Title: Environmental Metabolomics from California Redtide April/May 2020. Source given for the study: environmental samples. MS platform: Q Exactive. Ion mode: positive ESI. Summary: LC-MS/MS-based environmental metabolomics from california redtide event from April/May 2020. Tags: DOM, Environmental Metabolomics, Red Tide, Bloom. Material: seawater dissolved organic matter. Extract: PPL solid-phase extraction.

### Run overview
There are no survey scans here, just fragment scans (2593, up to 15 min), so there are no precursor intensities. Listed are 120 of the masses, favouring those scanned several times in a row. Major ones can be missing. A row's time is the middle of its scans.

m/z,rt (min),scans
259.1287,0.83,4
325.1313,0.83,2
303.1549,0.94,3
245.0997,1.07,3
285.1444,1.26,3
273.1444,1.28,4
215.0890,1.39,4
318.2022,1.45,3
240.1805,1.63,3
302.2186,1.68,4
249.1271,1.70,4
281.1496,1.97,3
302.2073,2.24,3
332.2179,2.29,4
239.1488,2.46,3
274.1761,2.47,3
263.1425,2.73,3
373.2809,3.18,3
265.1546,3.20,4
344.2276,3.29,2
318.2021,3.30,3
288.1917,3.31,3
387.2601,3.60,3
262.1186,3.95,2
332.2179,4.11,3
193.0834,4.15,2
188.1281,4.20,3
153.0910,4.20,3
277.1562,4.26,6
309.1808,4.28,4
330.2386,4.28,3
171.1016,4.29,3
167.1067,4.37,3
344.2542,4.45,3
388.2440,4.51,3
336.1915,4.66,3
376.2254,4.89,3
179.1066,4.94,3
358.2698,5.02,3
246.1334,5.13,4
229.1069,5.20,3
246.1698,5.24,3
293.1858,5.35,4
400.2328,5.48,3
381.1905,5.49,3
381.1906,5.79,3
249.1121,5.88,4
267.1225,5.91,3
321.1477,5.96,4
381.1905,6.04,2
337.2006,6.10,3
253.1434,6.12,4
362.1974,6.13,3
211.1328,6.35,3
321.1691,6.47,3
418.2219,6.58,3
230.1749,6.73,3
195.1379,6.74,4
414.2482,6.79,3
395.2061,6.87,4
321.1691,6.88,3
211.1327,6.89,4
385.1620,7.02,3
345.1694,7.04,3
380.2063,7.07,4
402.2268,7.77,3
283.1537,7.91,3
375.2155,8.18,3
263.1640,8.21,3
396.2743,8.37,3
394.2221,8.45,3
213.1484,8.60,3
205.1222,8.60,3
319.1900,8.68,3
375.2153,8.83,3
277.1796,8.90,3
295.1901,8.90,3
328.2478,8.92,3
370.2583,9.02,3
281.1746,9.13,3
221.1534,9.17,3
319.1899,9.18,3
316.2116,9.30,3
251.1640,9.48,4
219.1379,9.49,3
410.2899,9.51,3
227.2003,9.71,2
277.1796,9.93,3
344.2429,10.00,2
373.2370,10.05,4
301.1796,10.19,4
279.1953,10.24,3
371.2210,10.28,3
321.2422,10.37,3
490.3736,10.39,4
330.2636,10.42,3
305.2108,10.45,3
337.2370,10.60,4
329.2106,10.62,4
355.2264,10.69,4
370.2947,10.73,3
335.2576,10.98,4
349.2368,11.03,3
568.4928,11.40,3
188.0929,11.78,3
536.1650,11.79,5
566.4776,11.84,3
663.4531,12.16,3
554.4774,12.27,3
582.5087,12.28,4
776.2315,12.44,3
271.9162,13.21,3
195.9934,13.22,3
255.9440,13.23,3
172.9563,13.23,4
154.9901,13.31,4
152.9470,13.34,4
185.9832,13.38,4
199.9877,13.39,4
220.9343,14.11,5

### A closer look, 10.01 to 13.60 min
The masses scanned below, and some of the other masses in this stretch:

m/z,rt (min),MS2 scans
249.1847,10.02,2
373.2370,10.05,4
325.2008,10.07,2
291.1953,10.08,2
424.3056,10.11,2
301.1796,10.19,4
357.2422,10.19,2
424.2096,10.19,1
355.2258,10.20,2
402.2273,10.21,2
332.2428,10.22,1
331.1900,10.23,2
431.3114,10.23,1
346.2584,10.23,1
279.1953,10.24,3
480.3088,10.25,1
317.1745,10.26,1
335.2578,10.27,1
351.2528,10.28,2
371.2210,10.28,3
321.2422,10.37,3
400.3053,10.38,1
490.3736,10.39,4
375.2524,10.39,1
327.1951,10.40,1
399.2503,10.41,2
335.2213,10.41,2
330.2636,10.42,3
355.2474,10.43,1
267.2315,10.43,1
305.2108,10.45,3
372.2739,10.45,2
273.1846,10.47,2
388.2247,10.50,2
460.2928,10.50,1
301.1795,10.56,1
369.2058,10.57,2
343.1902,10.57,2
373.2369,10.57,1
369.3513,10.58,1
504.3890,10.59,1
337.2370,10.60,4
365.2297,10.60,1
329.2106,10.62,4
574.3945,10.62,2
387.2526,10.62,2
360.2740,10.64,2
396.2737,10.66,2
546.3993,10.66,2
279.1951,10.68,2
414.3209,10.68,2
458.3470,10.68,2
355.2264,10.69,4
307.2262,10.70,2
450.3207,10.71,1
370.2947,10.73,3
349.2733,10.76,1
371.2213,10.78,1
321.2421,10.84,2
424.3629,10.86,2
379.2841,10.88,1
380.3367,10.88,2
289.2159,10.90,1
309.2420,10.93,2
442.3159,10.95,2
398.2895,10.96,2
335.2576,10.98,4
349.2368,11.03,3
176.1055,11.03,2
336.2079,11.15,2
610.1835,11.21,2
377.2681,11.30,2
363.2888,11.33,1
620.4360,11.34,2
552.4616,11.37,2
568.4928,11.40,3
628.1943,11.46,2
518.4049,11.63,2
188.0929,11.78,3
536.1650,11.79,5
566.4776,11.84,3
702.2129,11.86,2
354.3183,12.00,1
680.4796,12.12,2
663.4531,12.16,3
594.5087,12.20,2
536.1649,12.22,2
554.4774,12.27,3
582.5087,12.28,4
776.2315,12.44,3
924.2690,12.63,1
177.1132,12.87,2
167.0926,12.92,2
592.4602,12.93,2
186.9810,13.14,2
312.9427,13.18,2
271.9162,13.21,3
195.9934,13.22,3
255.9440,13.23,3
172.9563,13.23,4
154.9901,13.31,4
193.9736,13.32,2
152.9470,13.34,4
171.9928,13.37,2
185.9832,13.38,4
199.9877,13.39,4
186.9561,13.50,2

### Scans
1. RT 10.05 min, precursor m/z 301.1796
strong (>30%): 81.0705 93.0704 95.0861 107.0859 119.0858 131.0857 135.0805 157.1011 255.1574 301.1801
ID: Composition C19H25O3+; not identified further.
Assigned peaks:
  301.1801 C19H25O3+ (precursor)
  157.1011 C12H13+
  135.0805 C9H11O+
  131.0857 C10H11+
  119.0858 C9H11+
  107.0859 C8H11+
  95.0861 C7H11+
  93.0704 C7H9+
  81.0705 C6H9+

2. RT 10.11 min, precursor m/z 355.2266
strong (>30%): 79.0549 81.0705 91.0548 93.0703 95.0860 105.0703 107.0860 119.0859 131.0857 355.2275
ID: Composition C23H31O3+; not identified further.
Assigned peaks:
  355.2275 C23H31O3+ (precursor)
  131.0857 C10H11+
  119.0859 C9H11+
  107.0860 C8H11+
  105.0703 C8H9+
  95.0860 C7H11+
  93.0703 C7H9+
  91.0548 C7H7+
  81.0705 C6H9+
  79.0549 C6H7+

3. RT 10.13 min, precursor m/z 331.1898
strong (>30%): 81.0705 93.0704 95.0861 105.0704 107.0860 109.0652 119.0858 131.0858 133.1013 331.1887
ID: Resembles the [M+H]+ spectrum of 4-Androsten-11beta-ol-3,17-dione (CC12CC(O)C3C(CCC4=CC(=O)CCC43C)C1CCC2=O, m/z 303.1955); the precursor differs by +CO. So [M+H]+ of C20H26O4. The link is tentative.
Assigned peaks:
  331.1887 C20H27O4+ (precursor)
  131.0858 C10H11+
  119.0858 C9H11+
  109.0652 C7H9O+
  107.0860 C8H11+
  105.0704 C8H9+
  95.0861 C7H11+
  93.0704 C7H9+
  81.0705 C6H9+

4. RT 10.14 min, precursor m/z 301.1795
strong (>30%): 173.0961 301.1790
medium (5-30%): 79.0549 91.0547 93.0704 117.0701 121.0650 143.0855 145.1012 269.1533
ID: Composition C19H25O3+; not identified further.
Assigned peaks:
  301.1790 C19H25O3+ (precursor)
  269.1533 C18H21O2+
  173.0961 C12H13O+
  145.1012 C11H13+
  143.0855 C11H11+
  121.0650 C8H9O+
  117.0701 C9H9+
  93.0704 C7H9+
  91.0547 C7H7+
  79.0549 C6H7+

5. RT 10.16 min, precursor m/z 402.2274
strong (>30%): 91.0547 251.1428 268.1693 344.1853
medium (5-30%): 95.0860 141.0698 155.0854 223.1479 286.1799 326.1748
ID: Composition C23H32NO5+; not identified further.
Assigned peaks:
  344.1853 C20H26NO4+
  326.1748 C20H24NO3+
  286.1799 C18H24NO2+
  268.1693 C18H22NO+
  251.1428 C18H19O+
  223.1479 C17H19+
  155.0854 C12H11+
  141.0698 C11H9+
  95.0860 C7H11+
  91.0547 C7H7+

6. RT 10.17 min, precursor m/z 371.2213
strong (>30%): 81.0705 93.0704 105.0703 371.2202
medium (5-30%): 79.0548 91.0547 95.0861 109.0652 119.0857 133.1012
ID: Composition C23H31O4+; not identified further.
Assigned peaks:
  371.2202 C23H31O4+ (precursor)
  119.0857 C9H11+
  109.0652 C7H9O+
  105.0703 C8H9+
  95.0861 C7H11+
  93.0704 C7H9+
  91.0547 C7H7+
  81.0705 C6H9+
  79.0548 C6H7+

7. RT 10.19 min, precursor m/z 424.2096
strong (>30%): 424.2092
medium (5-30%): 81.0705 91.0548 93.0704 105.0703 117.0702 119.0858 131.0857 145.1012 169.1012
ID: Ion formula probably C23H31NNaO5+. Another ion of the same compound would help confirm this.
Assigned peaks:
  424.2092 C23H31NNaO5+ (precursor)
  169.1012 C13H13+
  145.1012 C11H13+
  131.0857 C10H11+
  119.0858 C9H11+
  117.0702 C9H9+
  105.0703 C8H9+
  93.0704 C7H9+
  91.0548 C7H7+
  81.0705 C6H9+

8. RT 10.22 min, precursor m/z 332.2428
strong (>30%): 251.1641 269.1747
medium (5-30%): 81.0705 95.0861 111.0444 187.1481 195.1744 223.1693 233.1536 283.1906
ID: C17H34NO5+; most likely C17H30O5 as [M+NH4]+. No structure assigned.
Assigned peaks:
  283.1906 C16H27O4+
  269.1747 C15H25O4+
  251.1641 C15H23O3+
  233.1536 C15H21O2+
  223.1693 C14H23O2+
  195.1744 C13H23O+
  187.1481 C14H19+
  111.0444 C6H7O2+
  95.0861 C7H11+
  81.0705 C6H9+

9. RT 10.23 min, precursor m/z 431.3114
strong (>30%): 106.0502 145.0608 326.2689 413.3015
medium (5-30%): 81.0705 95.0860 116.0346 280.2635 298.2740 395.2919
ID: C22H43N2O6+; most likely C22H42N2O6 as [M+H]+. No structure assigned. Class: Carboxylic acids and derivatives.
Assigned peaks:
  413.3015 C22H41N2O5+
  395.2919 C22H39N2O4+
  326.2689 C19H36NO3+
  298.2740 C18H36NO2+
  280.2635 C18H34NO+
  145.0608 C5H9N2O3+
  116.0346 C4H6NO3+
  106.0502 C3H8NO3+
  95.0860 C7H11+
  81.0705 C6H9+

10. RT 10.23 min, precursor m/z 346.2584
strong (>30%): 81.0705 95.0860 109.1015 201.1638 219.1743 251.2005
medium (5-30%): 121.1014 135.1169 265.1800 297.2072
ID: C18H36NO5+; most likely C18H32O5 as [M+NH4]+. No structure assigned.
Assigned peaks:
  297.2072 C17H29O4+
  265.1800 C16H25O3+
  251.2005 C16H27O2+
  219.1743 C15H23O+
  201.1638 C15H21+
  135.1169 C10H15+
  109.1015 C8H13+
  95.0860 C7H11+
  81.0705 C6H9+

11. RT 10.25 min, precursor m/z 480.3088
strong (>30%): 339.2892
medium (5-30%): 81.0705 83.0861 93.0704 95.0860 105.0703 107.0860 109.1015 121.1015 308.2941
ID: LPE 18:1, C23H46NO7P, [M+H]+; lysophosphatidylethanolamine by its class-specific fragments.
Assigned peaks:
  339.2892 C21H39O3+
  308.2941 C20H38NO+
  109.1015 C8H13+
  107.0860 C8H11+
  105.0703 C8H9+
  95.0860 C7H11+
  93.0704 C7H9+
  83.0861 C6H11+
  81.0705 C6H9+

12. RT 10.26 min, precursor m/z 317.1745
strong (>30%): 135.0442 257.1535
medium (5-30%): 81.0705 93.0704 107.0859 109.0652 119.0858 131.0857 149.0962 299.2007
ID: Level 3: related to the [M+H]+ ion of 4-Androsten-11beta-ol-3,17-dione, CC12CC(O)C3C(CCC4=CC(=O)CCC43C)C1CCC2=O, with +O -H2 (+13.9793 Da). Likely C19H24O4, observed as [M+H]+. Treat the relationship as a lead only.
Assigned peaks:
  149.0962 C10H13O+
  135.0442 C8H7O2+
  131.0857 C10H11+
  119.0858 C9H11+
  109.0652 C7H9O+
  107.0859 C8H11+
  93.0704 C7H9+
  81.0705 C6H9+

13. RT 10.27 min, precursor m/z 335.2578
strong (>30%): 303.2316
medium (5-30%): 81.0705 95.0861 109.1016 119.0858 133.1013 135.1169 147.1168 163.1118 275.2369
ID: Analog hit: 6-Oxocativic acid | CC1=CC(=O)C2C(C)(C)CCCC2(C)C1CCC(C)CC(=O)O | [M+H]+ | delta +14.0157 | +CH2. Likely C21H34O3, observed as [M+H]+. The formula is firmer than the structure.
Assigned peaks:
  303.2316 C20H31O2+
  275.2369 C19H31O+
  163.1118 C11H15O+
  147.1168 C11H15+
  135.1169 C10H15+
  119.0858 C9H11+
  109.1016 C8H13+
  95.0861 C7H11+
  81.0705 C6H9+

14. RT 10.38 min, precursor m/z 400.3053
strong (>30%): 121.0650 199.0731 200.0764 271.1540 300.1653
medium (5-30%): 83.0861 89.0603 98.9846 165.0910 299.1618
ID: C22H42NO5+; most likely C22H38O5 as [M+NH4]+. No structure assigned. Class: Benzene and substituted derivatives.
Assigned peaks:
  271.1540 C14H23O5+
  165.0910 C10H13O2+
  121.0650 C8H9O+
  83.0861 C6H11+
Candidates for C22H38O5 [M+NH4]+, with the chance of each:
  Triton X-45(n=4), CC(C)(C)CC(C)(C)c1ccc(OCCOCCOCCOCCO)cc1: 0.44
  not listed: 0.56

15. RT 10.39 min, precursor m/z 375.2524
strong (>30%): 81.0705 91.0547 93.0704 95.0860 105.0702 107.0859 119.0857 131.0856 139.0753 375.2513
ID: C23H35O4+; most likely C23H34O4 as [M+H]+. No structure assigned.
Assigned peaks:
  375.2513 C23H35O4+ (precursor)
  139.0753 C8H11O2+
  131.0856 C10H11+
  119.0857 C9H11+
  107.0859 C8H11+
  105.0702 C8H9+
  95.0860 C7H11+
  93.0704 C7H9+
  91.0547 C7H7+
  81.0705 C6H9+

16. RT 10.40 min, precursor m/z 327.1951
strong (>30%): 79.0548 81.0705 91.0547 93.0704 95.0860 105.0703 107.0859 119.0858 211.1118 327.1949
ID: Composition C21H27O3+; not identified further.
Assigned peaks:
  327.1949 C21H27O3+ (precursor)
  211.1118 C15H15O+
  119.0858 C9H11+
  107.0859 C8H11+
  105.0703 C8H9+
  95.0860 C7H11+
  93.0704 C7H9+
  91.0547 C7H7+
  81.0705 C6H9+
  79.0548 C6H7+

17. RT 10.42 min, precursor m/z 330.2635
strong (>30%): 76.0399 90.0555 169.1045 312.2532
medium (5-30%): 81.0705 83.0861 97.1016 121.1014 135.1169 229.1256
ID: C18H36NO4+; most likely C18H35NO4 as [M+H]+. No structure assigned. Class: Carboxylic acids and derivatives.
Assigned peaks:
  312.2532 C18H34NO3+
  135.1169 C10H15+
  97.1016 C7H13+
  90.0555 C3H8NO2+
  83.0861 C6H11+
  81.0705 C6H9+
  76.0399 C2H6NO2+

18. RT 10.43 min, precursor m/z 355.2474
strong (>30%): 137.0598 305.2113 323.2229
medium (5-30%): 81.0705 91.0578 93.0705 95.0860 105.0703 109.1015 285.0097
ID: C20H35O5+; most likely C20H34O5 as [M+H]+. No structure assigned.
Assigned peaks:
  323.2229 C19H31O4+
  305.2113 C19H29O3+
  137.0598 C8H9O2+
  109.1015 C8H13+
  105.0703 C8H9+
  95.0860 C7H11+
  93.0705 C7H9+
  81.0705 C6H9+

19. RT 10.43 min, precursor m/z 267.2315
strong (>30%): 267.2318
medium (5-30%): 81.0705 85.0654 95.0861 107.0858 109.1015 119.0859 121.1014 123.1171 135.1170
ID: C17H31O2+; most likely C17H30O2 as [M+H]+. No structure assigned.
Assigned peaks:
  267.2318 C17H31O2+ (precursor)
  135.1170 C10H15+
  123.1171 C9H15+
  119.0859 C9H11+
  109.1015 C8H13+
  107.0858 C8H11+
  95.0861 C7H11+
  85.0654 C5H9O+
  81.0705 C6H9+

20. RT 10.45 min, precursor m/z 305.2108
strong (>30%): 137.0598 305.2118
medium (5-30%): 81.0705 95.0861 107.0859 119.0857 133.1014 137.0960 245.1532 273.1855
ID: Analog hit: FA 18:4;O | [M+H-H2O]+ | delta +30.0106 | +CH2O. Ion formula C19H29O3+. The scaffold is a hypothesis.
Assigned peaks:
  305.2118 C19H29O3+ (precursor)
  137.0960 C9H13O+
  137.0598 C8H9O2+
  119.0857 C9H11+
  107.0859 C8H11+
  95.0861 C7H11+
  81.0705 C6H9+

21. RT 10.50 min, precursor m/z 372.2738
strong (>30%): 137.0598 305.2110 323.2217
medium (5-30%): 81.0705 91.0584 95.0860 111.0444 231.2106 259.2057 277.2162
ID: Elutes with scan 18, and together they fit one molecule, C20H34O5, as [M+H]+ there and [M+NH4]+ here. That would make the ion C20H38NO5+.
Assigned peaks:
  323.2217 C19H31O4+
  305.2110 C19H29O3+
  277.2162 C18H29O2+
  259.2057 C18H27O+
  231.2106 C17H27+
  137.0598 C8H9O2+
  111.0444 C6H7O2+
  95.0860 C7H11+
  81.0705 C6H9+
Candidates for C20H34O5 [M+NH4]+, with the chance of each:
  COC(=O)CCCCCCCCCCCCC1(O)OC(=O)C(C)=C1C: 0.08
  COC1(CCCCCCCCCCCCC(=O)O)OC(=O)C(C)=C1C (in silico): 0.07
  not listed: 0.85

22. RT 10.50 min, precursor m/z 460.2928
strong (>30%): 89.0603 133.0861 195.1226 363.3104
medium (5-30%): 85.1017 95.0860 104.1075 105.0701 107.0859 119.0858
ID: [M+NH4]+ of C20H42O8S; a weak lead is CCCCCCCCCCCCOCCOCCOCCOCCOS(=O)(=O)O or something close to it. Class: Organic sulfuric acids and derivatives. This scan alone may not settle the call.
Assigned peaks:
  363.3104 C20H43O5+
  195.1226 C8H19O5+
  119.0858 C9H11+
  107.0859 C8H11+
  105.0701 C8H9+
  95.0860 C7H11+
  89.0603 C4H9O2+
  85.1017 C6H13+

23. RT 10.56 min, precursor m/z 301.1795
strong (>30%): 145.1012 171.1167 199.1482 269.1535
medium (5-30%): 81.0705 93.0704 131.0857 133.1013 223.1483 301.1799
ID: Composition C19H25O3+; not identified further.
Assigned peaks:
  301.1799 C19H25O3+ (precursor)
  269.1535 C18H21O2+
  223.1483 C17H19+
  199.1482 C15H19+
  171.1167 C13H15+
  145.1012 C11H13+
  131.0857 C10H11+
  93.0704 C7H9+
  81.0705 C6H9+

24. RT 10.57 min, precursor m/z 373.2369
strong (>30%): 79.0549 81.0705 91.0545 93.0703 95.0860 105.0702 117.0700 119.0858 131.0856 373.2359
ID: C23H33O4+; most likely C23H32O4 as [M+H]+. No structure assigned.
Assigned peaks:
  373.2359 C23H33O4+ (precursor)
  131.0856 C10H11+
  119.0858 C9H11+
  117.0700 C9H9+
  105.0702 C8H9+
  95.0860 C7H11+
  93.0703 C7H9+
  91.0545 C7H7+
  81.0705 C6H9+
  79.0549 C6H7+
Candidates for C23H32O4 [M+H]+, with the chance of each:
  Prorenoate, CC12CCC(=O)C=C1C1CC1C1C2CCC2(C)C1CCC2(O)CCC(=O)O: 0.16
  CCC=CCC(O)C=CC=CCC=CC=CC(C=O)CC=CCCOC=O: 0.06
  not listed: 0.78

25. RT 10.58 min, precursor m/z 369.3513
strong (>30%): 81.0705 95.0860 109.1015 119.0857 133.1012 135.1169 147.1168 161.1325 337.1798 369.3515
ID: [M+H-2H2O]+ of C27H48O2; a weak lead is 5-beta-cholestan-3-beta,6-beta-diol, CC(C)CCCC(C)C1CCC2C3CC(O)C4CC(O)CCC4(C)C3CCC12C or something close to it.
Assigned peaks:
  369.3515 C27H45+ (precursor)
  161.1325 C12H17+
  147.1168 C11H15+
  135.1169 C10H15+
  119.0857 C9H11+
  109.1015 C8H13+
  95.0860 C7H11+
  81.0705 C6H9+
Candidates, with the chance of each:
  5-beta-cholestan-3-beta,6-beta-diol, CC(C)CCCC(C)C1CCC2C3CC(O)C4CC(O)CCC4(C)C3CCC12C as [M+H-2H2O]+: 0.15
  CC(C)CCCC(C)C1CCC2C3C=CC4=CCCCC4(C)C3CCC12C as [M+H]+: 0.04
  not listed: 0.81

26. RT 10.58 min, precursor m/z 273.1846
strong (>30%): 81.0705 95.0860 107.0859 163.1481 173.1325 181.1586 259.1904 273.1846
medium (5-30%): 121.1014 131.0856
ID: Composition C18H25O2+; not identified further.
Assigned peaks:
  273.1846 C18H25O2+ (precursor)
  181.1586 C12H21O+
  173.1325 C13H17+
  163.1481 C12H19+
  131.0856 C10H11+
  107.0859 C8H11+
  95.0860 C7H11+
  81.0705 C6H9+

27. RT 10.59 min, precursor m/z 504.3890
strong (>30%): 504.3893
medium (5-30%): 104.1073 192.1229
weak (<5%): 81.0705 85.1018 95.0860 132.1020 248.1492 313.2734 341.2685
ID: Ion formula probably C27H54NO7+. The call may need more than this one scan.
Assigned peaks:
  504.3893 C27H54NO7+ (precursor)
  341.2685 C20H37O4+
  313.2734 C19H37O3+
  248.1492 C11H22NO5+
  192.1229 C8H18NO4+
  95.0860 C7H11+
  85.1018 C6H13+
  81.0705 C6H9+

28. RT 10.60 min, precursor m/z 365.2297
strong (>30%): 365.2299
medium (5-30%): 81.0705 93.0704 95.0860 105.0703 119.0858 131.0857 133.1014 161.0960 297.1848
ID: C19H34NaO5+; most likely C19H34O5 as [M+Na]+. No structure assigned. Another ion of the same compound would help confirm this.
Assigned peaks:
  365.2299 C19H34NaO5+ (precursor)
  161.0960 C11H13O+
  131.0857 C10H11+
  119.0858 C9H11+
  105.0703 C8H9+
  95.0860 C7H11+
  93.0704 C7H9+
  81.0705 C6H9+

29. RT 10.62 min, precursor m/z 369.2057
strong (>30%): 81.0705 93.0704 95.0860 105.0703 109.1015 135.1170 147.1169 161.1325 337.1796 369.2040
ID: Ion formula probably C23H29O4+. This scan alone may not settle the call.
Assigned peaks:
  369.2040 C23H29O4+ (precursor)
  337.1796 C22H25O3+
  161.1325 C12H17+
  147.1169 C11H15+
  135.1170 C10H15+
  109.1015 C8H13+
  105.0703 C8H9+
  95.0860 C7H11+
  93.0704 C7H9+
  81.0705 C6H9+

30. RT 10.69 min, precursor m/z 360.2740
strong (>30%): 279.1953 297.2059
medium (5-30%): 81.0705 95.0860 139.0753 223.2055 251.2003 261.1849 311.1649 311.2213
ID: Comes out with scan 28, and together they fit one molecule, C19H34O5, as [M+Na]+ there and [M+NH4]+ here. So this ion is probably C19H38NO5+.
Assigned peaks:
  311.2213 C18H31O4+
  297.2059 C17H29O4+
  279.1953 C17H27O3+
  261.1849 C17H25O2+
  251.2003 C16H27O2+
  223.2055 C15H27O+
  139.0753 C8H11O2+
  95.0860 C7H11+
  81.0705 C6H9+

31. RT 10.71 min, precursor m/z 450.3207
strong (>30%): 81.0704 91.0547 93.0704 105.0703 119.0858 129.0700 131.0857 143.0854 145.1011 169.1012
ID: Composition C26H44NO5+; not identified further.
Assigned peaks:
  169.1012 C13H13+
  145.1011 C11H13+
  143.0854 C11H11+
  131.0857 C10H11+
  129.0700 C10H9+
  119.0858 C9H11+
  105.0703 C8H9+
  93.0704 C7H9+
  91.0547 C7H7+
  81.0704 C6H9+

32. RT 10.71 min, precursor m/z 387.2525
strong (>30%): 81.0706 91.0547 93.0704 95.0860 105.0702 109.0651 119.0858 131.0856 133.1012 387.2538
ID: Composition C24H35O4+; not identified further.
Assigned peaks:
  387.2538 C24H35O4+ (precursor)
  131.0856 C10H11+
  119.0858 C9H11+
  109.0651 C7H9O+
  105.0702 C8H9+
  95.0860 C7H11+
  93.0704 C7H9+
  91.0547 C7H7+
  81.0706 C6H9+

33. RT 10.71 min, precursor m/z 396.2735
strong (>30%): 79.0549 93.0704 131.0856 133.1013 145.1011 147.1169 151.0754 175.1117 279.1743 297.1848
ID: C22H38NO5+; most likely C22H34O5 as [M+NH4]+. No structure assigned.
Assigned peaks:
  297.1848 C20H25O2+
  279.1743 C20H23O+
  175.1117 C12H15O+
  151.0754 C9H11O2+
  147.1169 C11H15+
  145.1011 C11H13+
  131.0856 C10H11+
  93.0704 C7H9+
  79.0549 C6H7+

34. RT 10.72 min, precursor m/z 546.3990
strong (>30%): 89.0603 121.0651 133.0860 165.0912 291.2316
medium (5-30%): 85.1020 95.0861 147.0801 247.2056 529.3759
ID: Composition C29H56NO8+; not identified further.
Assigned peaks:
  529.3759 C29H53O8+
  291.2316 C19H31O2+
  247.2056 C17H27O+
  165.0912 C10H13O2+
  147.0801 C10H11O+
  121.0651 C8H9O+
  95.0861 C7H11+
  85.1020 C6H13+

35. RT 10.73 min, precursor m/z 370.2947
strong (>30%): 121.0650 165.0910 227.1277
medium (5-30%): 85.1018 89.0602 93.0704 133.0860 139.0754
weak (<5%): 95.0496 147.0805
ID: C21H40NO4+; most likely C21H36O4 as [M+NH4]+. No structure assigned. Class: Phenol ethers.
Assigned peaks:
  227.1277 C12H19O4+
  165.0910 C10H13O2+
  147.0805 C10H11O+
  139.0754 C8H11O2+
  121.0650 C8H9O+
  95.0496 C6H7O+
  93.0704 C7H9+
  85.1018 C6H13+
Candidates for C21H36O4 [M+NH4]+, with the chance of each:
  CCCCCCC(C)(C)c1ccc(OCCOCCOCCO)cc1: 0.29
  not listed: 0.71

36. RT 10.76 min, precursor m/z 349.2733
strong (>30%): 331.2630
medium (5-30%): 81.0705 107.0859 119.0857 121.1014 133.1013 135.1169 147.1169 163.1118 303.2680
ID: Composition C22H37O3+; not identified further.
Assigned peaks:
  331.2630 C22H35O2+
  303.2680 C21H35O+
  163.1118 C11H15O+
  147.1169 C11H15+
  135.1169 C10H15+
  119.0857 C9H11+
  107.0859 C8H11+
  81.0705 C6H9+
Candidates for C22H36O3 [M+H]+, with the chance of each:
  CC=Cc1oc(CCCCCCCCCCCCC(=O)O)c(C)c1C (in silico): 0.06
  CCCC=Cc1oc(CCCCCCCCCCC(=O)O)c(C)c1C: 0.06
  not listed: 0.88

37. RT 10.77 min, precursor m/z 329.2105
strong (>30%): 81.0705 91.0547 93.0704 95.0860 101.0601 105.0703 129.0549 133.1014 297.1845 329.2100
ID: Composition C21H29O3+; not identified further.
Assigned peaks:
  329.2100 C21H29O3+ (precursor)
  297.1845 C20H25O2+
  129.0549 C6H9O3+
  105.0703 C8H9+
  101.0601 C5H9O2+
  95.0860 C7H11+
  93.0704 C7H9+
  91.0547 C7H7+
  81.0705 C6H9+

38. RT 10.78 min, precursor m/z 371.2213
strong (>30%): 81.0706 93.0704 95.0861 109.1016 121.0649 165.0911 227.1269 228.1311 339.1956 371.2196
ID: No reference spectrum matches. Formula: undetermined. Mass differences fit CH4O to 339.1956. Low-mass fragments fit 121.0649 C8H9O+, 109.1016 C8H13+, 95.0861 C7H11+, 93.0704 C7H9+, 81.0706 C6H9+.

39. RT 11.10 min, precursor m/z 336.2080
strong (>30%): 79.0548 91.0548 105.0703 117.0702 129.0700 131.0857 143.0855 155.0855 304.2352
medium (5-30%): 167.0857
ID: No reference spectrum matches. Candidate ion formulas, none certain: C19H31NO2P+, score 0.71. The first would be C19H30NO2P as [M+H]+. Low-mass fragments fit 155.0855 C12H11+, 143.0855 C11H11+, 131.0857 C10H11+, 129.0700 C10H9+, 117.0702 C9H9+, 105.0703 C8H9+, 91.0548 C7H7+, 79.0548 C6H7+.

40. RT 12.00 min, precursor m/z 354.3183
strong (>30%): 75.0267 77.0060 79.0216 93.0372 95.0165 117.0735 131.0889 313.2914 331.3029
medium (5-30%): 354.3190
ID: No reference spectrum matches. Formula: undetermined.

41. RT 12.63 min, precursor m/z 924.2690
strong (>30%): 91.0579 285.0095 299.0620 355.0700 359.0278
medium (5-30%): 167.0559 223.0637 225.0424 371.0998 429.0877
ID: Likely siloxane background ion.

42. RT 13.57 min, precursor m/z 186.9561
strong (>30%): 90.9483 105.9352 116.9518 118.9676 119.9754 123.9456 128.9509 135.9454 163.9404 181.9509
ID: Likely inorganic or metal-containing ion.

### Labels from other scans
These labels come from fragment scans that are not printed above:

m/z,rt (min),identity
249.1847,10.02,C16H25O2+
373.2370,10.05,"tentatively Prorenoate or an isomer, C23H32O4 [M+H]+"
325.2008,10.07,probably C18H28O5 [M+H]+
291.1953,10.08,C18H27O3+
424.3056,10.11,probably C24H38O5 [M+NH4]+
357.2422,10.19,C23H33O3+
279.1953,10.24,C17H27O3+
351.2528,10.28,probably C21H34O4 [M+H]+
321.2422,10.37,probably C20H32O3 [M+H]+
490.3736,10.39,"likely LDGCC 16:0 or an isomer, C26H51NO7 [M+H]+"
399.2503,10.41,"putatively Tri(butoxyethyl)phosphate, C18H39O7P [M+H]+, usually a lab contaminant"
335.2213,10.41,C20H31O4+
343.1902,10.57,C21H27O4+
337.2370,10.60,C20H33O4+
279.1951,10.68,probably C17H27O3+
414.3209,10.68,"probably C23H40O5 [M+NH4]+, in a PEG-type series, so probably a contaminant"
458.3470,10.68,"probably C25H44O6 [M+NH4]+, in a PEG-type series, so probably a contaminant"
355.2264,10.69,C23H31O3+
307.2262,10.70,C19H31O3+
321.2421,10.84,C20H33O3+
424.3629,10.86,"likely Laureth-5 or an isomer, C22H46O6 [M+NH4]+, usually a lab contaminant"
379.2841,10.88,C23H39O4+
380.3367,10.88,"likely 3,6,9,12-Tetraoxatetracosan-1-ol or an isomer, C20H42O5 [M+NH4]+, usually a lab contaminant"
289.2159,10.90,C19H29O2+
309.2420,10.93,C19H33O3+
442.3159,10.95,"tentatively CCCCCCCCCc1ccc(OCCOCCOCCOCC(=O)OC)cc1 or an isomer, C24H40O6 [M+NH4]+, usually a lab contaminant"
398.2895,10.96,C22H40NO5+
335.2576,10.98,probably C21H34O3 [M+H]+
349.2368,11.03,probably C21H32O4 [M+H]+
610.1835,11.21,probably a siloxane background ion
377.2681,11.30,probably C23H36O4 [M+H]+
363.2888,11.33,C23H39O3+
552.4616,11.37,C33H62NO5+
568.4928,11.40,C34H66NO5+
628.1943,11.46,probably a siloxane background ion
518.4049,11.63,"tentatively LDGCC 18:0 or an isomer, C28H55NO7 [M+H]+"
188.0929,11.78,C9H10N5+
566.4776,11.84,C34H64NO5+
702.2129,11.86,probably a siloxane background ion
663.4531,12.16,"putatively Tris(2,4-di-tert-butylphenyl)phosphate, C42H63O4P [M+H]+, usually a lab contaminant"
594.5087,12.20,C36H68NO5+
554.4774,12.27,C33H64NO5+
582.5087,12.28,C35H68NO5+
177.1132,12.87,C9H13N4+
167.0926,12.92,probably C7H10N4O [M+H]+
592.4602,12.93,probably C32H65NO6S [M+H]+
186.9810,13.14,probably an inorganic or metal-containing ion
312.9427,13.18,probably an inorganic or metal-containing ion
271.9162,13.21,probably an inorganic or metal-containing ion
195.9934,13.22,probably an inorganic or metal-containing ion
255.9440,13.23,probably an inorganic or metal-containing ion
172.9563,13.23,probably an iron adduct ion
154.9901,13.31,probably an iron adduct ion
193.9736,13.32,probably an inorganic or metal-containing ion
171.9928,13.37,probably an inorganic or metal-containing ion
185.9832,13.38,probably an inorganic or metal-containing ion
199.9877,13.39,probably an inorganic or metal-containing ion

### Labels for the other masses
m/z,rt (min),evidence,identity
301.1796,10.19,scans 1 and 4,C19H25O3+
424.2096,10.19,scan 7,tentatively C23H31NNaO5+
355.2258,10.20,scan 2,C23H31O3+
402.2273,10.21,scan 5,C23H32NO5+
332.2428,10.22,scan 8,probably C17H30O5 [M+NH4]+
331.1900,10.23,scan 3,probably C20H26O4 [M+H]+
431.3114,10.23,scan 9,probably C22H42N2O6 [M+H]+
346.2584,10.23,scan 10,probably C18H32O5 [M+NH4]+
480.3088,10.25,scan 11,"LPE 18:1, C23H46NO7P [M+H]+"
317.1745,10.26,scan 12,probably C19H24O4 [M+H]+
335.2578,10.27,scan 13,probably C21H34O3 [M+H]+
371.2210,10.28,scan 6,C23H31O4+
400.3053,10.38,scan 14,probably C22H38O5 [M+NH4]+
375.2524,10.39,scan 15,probably C23H34O4 [M+H]+
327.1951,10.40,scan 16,C21H27O3+
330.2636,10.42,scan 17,probably C18H35NO4 [M+H]+
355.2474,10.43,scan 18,probably C20H34O5 [M+H]+
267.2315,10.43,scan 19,probably C17H30O2 [M+H]+
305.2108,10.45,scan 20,C19H29O3+
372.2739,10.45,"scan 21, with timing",probably [M+NH4]+ of the molecule that gives 355.2474 (C20H34O5)
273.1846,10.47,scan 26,C18H25O2+
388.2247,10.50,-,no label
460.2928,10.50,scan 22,"tentatively CCCCCCCCCCCCOCCOCCOCCOCCOS(=O)(=O)O or an isomer, C20H42O8S [M+NH4]+, usually a lab contaminant"
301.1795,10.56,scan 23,C19H25O3+
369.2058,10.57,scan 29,tentatively C23H29O4+
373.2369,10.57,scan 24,probably C23H32O4 [M+H]+
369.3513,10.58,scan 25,"tentatively 5-beta-cholestan-3-beta,6-beta-diol or an isomer, C27H48O2 [M+H-2H2O]+"
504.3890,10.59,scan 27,tentatively C27H54NO7+
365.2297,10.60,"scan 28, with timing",probably [M+Na]+ of the molecule that gives 360.2740 (C19H34O5)
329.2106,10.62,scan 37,C21H29O3+
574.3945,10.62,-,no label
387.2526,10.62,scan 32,C24H35O4+
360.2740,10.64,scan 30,probably C19H34O5 [M+NH4]+
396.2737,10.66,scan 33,probably C22H34O5 [M+NH4]+
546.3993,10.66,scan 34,"C29H56NO8+, in a PEG-type series, so probably a contaminant"
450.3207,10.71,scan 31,C26H44NO5+
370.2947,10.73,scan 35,"probably C21H36O4 [M+NH4]+, in a PEG-type series, so probably a contaminant"
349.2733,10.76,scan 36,C22H37O3+
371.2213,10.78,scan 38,no label
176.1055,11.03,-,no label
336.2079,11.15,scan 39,no label
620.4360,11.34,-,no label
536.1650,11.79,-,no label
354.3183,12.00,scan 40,no label
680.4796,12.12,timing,"probably [M+NH4]+ of the molecule that gives 663.4531 (putatively Tris(2,4-di-tert-butylphenyl)phosphate), usually a lab contaminant"
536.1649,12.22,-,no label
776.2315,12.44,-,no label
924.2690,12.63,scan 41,probably a siloxane background ion
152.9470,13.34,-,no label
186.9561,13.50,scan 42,probably an inorganic or metal-containing ion

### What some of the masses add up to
- At 10.43 min, 2 masses probably come from one molecule, C20H34O5: 355.2474 [M+H]+ and 372.2739 [M+NH4]+.
- At 10.64 min, 2 masses probably come from one molecule, C19H34O5: 360.2740 [M+NH4]+ and 365.2297 [M+Na]+.
- At 12.16 min, 2 masses probably come from one molecule, putatively Tris(2,4-di-tert-butylphenyl)phosphate (C42H63O4P), usually a lab contaminant: 663.4531 [M+H]+ and 680.4796 [M+NH4]+.